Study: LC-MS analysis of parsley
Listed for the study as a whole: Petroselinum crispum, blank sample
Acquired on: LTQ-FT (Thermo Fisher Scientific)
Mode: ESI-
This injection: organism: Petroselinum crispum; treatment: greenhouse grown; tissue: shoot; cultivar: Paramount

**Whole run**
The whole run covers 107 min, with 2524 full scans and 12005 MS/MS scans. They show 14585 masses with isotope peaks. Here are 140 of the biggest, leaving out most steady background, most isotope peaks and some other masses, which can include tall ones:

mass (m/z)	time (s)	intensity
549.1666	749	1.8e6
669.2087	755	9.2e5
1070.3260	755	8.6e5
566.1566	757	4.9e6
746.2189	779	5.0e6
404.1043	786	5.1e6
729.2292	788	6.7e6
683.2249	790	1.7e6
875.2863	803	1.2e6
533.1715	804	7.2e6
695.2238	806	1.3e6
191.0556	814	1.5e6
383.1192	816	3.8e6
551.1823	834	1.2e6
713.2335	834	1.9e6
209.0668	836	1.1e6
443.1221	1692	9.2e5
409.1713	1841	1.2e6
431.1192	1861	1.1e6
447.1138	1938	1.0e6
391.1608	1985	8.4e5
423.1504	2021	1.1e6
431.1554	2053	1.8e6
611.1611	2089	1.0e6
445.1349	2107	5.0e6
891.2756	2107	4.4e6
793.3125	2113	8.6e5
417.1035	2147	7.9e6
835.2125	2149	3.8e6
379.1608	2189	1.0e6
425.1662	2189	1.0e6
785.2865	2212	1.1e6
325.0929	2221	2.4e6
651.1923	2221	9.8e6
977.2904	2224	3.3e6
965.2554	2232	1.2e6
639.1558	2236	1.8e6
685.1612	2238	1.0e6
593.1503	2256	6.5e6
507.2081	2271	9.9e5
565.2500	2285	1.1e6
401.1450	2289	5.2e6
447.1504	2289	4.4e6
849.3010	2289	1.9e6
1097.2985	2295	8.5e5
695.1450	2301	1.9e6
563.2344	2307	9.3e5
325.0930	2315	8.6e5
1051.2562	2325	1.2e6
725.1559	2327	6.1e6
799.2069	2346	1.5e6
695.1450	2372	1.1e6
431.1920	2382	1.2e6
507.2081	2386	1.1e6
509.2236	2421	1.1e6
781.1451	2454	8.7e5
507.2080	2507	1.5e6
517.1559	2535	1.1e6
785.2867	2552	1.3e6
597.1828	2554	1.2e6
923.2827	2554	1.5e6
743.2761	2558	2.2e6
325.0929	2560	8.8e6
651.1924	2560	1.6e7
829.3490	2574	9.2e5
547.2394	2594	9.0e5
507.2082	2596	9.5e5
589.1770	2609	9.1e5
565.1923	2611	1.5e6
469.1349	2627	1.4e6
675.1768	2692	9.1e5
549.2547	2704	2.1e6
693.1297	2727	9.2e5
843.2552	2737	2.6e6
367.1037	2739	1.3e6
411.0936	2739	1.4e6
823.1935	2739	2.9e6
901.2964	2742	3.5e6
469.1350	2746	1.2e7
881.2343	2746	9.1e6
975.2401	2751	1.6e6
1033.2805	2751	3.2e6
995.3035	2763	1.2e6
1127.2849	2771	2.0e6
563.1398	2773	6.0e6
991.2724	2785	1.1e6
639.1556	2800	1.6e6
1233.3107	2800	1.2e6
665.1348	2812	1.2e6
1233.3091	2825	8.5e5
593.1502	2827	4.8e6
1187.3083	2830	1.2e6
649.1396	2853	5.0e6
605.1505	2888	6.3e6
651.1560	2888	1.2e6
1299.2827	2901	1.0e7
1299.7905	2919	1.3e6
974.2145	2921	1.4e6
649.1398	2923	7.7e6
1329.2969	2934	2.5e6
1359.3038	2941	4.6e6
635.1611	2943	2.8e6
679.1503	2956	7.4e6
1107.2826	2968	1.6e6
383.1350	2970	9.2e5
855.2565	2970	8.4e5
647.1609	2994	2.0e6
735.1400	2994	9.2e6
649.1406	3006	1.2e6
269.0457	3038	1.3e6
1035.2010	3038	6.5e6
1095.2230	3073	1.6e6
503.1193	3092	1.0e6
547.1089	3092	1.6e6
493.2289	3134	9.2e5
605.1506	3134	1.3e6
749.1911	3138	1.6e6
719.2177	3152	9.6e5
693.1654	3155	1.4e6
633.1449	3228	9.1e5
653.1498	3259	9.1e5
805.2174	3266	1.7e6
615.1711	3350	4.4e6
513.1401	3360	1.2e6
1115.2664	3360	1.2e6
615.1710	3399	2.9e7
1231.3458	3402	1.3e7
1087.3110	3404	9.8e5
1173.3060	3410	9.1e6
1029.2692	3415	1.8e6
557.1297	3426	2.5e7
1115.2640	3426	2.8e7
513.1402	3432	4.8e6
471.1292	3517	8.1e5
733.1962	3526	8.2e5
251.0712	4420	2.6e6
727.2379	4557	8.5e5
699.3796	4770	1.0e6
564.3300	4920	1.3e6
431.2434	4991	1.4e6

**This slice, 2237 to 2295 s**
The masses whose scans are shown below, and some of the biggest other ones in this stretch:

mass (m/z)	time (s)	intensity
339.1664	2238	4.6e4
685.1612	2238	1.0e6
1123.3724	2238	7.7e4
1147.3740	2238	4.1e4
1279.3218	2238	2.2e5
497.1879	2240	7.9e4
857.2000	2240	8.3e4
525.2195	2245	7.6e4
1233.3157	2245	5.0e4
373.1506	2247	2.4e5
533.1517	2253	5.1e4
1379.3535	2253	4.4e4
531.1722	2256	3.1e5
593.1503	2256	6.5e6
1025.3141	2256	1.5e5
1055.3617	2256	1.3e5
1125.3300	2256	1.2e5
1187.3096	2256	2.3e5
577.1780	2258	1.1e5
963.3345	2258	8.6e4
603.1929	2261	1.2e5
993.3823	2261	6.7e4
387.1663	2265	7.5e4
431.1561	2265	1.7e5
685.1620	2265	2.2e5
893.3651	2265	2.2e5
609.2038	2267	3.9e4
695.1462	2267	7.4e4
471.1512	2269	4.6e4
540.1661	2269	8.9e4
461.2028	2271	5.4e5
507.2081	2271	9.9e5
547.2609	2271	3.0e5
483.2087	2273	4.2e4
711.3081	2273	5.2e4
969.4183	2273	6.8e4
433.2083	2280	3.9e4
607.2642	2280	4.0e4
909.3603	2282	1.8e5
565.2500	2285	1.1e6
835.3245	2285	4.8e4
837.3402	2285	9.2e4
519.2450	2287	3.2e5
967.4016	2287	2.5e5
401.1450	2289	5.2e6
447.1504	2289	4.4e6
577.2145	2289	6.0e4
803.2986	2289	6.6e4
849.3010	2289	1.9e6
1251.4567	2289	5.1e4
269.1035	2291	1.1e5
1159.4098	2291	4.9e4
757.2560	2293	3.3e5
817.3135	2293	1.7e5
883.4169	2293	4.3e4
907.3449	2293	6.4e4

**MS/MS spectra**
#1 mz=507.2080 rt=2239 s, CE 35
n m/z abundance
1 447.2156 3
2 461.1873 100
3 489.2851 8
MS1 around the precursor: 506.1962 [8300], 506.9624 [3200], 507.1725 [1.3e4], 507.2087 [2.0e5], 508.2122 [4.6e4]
Ion formula C22H35O13-; adduct and structure open. This scan alone may not settle the call. Some main peaks are unassigned, so the spectrum may be mixed.

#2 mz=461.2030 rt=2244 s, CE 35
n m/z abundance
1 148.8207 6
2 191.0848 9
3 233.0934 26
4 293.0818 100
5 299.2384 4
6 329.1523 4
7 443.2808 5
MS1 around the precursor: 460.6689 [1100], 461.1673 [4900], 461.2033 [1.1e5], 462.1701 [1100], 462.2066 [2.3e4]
Ion formula C21H33O11-; adduct and structure open. This scan alone may not settle the call. Some main peaks are unassigned, so the spectrum may be mixed.

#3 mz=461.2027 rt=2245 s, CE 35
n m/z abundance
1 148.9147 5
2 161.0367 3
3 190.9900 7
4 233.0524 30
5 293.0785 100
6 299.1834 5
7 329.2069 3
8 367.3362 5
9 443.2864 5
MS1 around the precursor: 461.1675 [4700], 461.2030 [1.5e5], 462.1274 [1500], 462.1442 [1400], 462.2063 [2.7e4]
Ion formula C21H33O11-; adduct and structure open. This scan alone may not settle the call. Some main peaks are unassigned, so the spectrum may be mixed.

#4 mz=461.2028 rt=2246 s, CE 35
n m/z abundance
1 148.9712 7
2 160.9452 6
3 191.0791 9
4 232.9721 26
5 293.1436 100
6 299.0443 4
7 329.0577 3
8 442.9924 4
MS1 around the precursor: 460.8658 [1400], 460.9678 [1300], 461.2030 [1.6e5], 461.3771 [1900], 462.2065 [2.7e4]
Ion formula C21H33O11-; adduct and structure open. This scan alone may not settle the call.

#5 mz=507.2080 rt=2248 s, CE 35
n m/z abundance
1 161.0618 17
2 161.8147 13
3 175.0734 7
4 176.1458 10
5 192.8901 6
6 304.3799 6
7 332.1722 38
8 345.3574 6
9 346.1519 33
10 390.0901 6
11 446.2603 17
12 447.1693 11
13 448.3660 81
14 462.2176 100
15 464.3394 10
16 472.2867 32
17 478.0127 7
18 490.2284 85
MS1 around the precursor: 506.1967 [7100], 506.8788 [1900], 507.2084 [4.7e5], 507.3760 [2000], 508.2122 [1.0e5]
Ion formula C22H35O13-; adduct and structure open. This scan alone may not settle the call. Some main peaks are unassigned, so the spectrum may be mixed.

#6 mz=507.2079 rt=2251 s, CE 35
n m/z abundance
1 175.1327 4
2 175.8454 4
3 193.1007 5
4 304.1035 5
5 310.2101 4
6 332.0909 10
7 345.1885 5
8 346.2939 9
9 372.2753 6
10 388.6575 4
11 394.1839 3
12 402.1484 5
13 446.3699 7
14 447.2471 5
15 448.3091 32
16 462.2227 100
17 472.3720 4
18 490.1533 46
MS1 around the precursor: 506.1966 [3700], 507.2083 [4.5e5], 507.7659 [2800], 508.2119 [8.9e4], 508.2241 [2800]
Ion formula C22H35O13-; adduct and structure open. This scan alone may not settle the call. Some main peaks are unassigned, so the spectrum may be mixed.

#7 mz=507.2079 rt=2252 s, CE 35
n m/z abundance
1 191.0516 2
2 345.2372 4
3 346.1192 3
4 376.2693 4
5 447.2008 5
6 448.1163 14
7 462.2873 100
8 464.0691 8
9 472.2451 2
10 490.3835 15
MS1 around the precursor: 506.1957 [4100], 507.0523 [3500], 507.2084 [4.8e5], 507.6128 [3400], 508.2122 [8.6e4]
Ion formula C22H35O13-; adduct and structure open. This scan alone may not settle the call. Some main peaks are unassigned, so the spectrum may be mixed.

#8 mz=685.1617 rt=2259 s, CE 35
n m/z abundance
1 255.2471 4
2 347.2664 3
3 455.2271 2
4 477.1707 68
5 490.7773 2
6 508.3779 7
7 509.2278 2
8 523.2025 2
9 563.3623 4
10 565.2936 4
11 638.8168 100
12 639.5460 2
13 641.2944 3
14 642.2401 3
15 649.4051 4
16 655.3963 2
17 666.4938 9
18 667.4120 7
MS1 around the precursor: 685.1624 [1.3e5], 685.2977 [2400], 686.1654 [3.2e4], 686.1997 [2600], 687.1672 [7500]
Ion formula probably C29H33O19-. This scan alone may not settle the call. Some main peaks are unassigned, so the spectrum may be mixed.

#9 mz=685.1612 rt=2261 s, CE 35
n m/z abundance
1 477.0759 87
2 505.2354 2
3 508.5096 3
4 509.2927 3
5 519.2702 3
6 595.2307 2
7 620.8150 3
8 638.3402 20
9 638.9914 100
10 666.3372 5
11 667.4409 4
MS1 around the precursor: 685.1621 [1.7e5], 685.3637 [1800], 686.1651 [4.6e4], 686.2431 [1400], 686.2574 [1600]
Ion formula probably C29H33O19-. This scan alone may not settle the call. Some main peaks are unassigned, so the spectrum may be mixed.

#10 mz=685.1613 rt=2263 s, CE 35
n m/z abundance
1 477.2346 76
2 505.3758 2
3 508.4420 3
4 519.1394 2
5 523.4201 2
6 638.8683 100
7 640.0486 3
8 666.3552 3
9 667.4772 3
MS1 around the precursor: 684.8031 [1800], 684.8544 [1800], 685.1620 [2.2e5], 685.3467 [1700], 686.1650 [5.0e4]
Ion formula probably C29H33O19-. This scan alone may not settle the call. Some main peaks are unassigned, so the spectrum may be mixed.

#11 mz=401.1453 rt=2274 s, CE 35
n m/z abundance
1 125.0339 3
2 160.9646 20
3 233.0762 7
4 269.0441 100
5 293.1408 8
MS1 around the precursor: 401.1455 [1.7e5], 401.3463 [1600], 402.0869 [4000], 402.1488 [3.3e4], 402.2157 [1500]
Ion formula C18H25O10-; adduct and structure open. This scan alone may not settle the call.

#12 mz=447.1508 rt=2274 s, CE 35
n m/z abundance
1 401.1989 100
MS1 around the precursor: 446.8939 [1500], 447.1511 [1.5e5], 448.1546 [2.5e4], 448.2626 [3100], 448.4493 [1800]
Appears at about the same time as scan 11, and the two masses fit one molecule, C18H26O10, as [M-H]- there and [M+HCOO]- here. So this ion is probably C19H27O12-.

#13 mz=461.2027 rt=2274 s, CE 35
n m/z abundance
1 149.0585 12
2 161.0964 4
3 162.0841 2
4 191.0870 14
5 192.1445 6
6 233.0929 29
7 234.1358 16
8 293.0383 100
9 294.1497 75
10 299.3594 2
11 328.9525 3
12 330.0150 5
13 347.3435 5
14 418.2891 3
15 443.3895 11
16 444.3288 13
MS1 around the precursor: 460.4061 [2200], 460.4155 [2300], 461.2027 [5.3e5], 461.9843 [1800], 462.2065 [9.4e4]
Ion formula probably C21H33O11-. This ion alone may not settle the call. Some main peaks are unassigned, so the spectrum may be mixed.

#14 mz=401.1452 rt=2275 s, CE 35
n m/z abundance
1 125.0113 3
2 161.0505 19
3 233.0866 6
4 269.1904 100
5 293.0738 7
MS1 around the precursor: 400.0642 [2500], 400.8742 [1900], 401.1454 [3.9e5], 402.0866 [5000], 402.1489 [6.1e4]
Ion formula C18H25O10-; adduct and structure open. This scan alone may not settle the call. Some main peaks are unassigned, so the spectrum may be mixed.

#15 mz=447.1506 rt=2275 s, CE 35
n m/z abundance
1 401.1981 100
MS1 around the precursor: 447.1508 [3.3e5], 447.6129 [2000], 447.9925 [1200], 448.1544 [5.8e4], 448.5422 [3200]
Elutes with scan 11, and the two masses fit one molecule, C18H26O10, as [M-H]- there and [M+HCOO]- here. The ion is then C19H27O12-.

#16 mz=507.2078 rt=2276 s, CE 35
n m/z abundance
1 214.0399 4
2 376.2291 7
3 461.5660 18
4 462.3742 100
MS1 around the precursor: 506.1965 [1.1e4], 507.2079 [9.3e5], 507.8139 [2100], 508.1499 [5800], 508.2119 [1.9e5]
Ion formula C22H35O13-; adduct and structure open. This scan alone may not settle the call. Some main peaks are unassigned, so the spectrum may be mixed.

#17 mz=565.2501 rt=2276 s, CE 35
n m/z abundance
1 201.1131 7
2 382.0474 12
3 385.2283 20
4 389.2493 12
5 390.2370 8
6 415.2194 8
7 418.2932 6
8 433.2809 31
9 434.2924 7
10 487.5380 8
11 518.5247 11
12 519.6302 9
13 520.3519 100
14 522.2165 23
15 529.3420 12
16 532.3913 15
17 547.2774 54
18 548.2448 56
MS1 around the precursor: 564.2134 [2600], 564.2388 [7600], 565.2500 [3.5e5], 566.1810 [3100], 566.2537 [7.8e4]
Ion formula probably C25H41O14-. Some main peaks are unassigned, so the spectrum may be mixed.

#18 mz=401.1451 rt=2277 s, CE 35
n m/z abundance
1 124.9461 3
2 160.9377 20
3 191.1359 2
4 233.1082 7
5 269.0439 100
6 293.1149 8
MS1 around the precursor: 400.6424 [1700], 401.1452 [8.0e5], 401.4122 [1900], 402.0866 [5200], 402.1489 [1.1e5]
Ion formula C18H25O10-; adduct and structure open. This scan alone may not settle the call.

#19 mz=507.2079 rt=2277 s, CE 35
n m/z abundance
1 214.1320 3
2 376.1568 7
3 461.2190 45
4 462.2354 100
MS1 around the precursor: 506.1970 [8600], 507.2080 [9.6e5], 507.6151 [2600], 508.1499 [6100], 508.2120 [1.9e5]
Ion formula C22H35O13-; adduct and structure open. This scan alone may not settle the call. Some main peaks are unassigned, so the spectrum may be mixed.

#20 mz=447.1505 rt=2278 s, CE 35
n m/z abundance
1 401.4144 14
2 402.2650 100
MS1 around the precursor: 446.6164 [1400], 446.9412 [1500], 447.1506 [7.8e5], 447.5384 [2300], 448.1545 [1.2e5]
Comes out with scan 11, and the two masses fit one molecule, C18H26O10, as [M-H]- there and [M+HCOO]- here. The ion is then C19H27O12-.

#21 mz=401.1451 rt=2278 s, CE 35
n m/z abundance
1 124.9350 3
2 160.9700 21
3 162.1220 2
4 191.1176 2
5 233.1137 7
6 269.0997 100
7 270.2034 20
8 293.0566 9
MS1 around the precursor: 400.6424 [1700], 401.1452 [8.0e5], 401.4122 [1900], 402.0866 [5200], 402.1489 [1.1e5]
Ion formula C18H25O10-; adduct and structure open. This scan alone may not settle the call. Some main peaks are unassigned, so the spectrum may be mixed.

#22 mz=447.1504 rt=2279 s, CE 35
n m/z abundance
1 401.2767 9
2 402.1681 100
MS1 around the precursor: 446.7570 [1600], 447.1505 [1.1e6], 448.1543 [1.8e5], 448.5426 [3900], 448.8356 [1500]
Elutes with scan 11, and together they fit one molecule, C18H26O10, as [M-H]- there and [M+HCOO]- here. That would make the ion C19H27O12-.

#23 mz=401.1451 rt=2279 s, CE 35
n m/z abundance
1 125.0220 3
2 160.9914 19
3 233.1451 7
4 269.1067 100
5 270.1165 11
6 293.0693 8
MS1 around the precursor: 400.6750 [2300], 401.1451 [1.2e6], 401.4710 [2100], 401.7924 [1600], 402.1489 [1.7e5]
Ion formula C18H25O10-; adduct and structure open. This scan alone may not settle the call. Some main peaks are unassigned, so the spectrum may be mixed.

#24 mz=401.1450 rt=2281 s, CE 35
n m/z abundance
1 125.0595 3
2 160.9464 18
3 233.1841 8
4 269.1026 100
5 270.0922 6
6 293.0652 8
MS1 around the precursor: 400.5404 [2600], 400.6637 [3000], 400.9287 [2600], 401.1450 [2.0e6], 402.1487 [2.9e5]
Ion formula C18H25O10-; adduct and structure open. This scan alone may not settle the call. Estimated probability 0.94.
Peaks: 269.1026 C13H17O6-

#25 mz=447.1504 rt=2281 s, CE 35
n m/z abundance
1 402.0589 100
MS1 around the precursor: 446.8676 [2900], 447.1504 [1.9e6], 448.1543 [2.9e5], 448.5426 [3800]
Comes out with scan 11, and the two masses fit one molecule, C18H26O10, as [M-H]- there and [M+HCOO]- here. That would make the ion C19H27O12-.

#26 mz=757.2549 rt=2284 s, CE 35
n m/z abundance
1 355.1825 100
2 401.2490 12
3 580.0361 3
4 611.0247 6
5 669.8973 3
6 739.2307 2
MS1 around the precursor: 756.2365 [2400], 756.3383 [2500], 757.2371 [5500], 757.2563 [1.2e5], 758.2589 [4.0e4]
Ion formula probably C34H45O19-. This scan alone may not settle the call. Some main peaks are unassigned, so the spectrum may be mixed.

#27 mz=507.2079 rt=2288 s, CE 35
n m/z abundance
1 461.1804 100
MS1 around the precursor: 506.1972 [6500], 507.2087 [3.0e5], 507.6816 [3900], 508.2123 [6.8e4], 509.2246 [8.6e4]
Ion formula C22H35O13-; adduct and structure open. This scan alone may not settle the call. Some main peaks are unassigned, so the spectrum may be mixed.

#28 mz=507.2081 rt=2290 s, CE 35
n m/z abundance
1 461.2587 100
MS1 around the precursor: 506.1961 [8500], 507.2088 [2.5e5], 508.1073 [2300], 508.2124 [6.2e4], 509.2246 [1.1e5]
Ion formula probably C22H35O13-. This scan alone may not settle the call. Some main peaks are unassigned, so the spectrum may be mixed.

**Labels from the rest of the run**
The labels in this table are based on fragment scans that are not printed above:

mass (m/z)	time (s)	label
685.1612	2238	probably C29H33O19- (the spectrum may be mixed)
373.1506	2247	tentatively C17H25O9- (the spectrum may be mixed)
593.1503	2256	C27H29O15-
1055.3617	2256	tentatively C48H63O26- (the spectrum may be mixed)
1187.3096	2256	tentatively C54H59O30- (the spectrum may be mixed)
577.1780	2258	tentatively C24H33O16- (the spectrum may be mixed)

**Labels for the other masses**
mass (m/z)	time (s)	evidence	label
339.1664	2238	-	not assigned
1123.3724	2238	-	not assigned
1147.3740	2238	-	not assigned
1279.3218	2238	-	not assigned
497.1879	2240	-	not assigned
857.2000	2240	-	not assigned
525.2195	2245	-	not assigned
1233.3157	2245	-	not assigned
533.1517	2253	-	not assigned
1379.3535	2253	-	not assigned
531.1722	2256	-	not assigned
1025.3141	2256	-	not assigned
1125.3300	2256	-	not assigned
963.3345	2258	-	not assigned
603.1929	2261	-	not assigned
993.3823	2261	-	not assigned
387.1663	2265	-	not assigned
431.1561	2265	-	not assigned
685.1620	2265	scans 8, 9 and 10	tentatively C29H33O19- (the spectrum may be mixed)
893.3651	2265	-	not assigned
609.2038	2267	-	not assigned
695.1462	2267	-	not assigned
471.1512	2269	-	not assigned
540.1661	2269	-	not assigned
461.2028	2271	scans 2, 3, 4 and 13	probably C21H33O11- (the spectrum may be mixed)
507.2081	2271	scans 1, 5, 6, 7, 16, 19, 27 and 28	probably C22H35O13- (the spectrum may be mixed)
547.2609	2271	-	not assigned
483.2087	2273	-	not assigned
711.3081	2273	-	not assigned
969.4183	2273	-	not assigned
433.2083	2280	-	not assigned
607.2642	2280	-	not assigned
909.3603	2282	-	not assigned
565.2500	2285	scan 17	tentatively C25H41O14- (the spectrum may be mixed)
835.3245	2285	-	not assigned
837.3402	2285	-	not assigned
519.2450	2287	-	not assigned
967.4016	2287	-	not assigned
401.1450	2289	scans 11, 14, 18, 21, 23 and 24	probably C18H25O10-, which with 447.1504 and 803.2986 fits [M-H]- of C18H26O10
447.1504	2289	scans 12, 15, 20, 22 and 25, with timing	probably [M+HCOO]- of the molecule that gives 401.1450 (C18H26O10)
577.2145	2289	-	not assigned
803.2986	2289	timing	probably [2M-H]- of the molecule that gives 401.1450 (C18H26O10)
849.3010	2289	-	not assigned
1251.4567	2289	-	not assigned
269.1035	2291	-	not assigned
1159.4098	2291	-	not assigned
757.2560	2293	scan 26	tentatively C34H45O19- (the spectrum may be mixed)
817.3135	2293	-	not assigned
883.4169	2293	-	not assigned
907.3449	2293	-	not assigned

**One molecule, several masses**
- At 2289 s, 3 masses probably come from one molecule, C18H26O10: 401.1450 [M-H]-, 447.1504 [M+HCOO]- and 803.2986 [2M-H]-.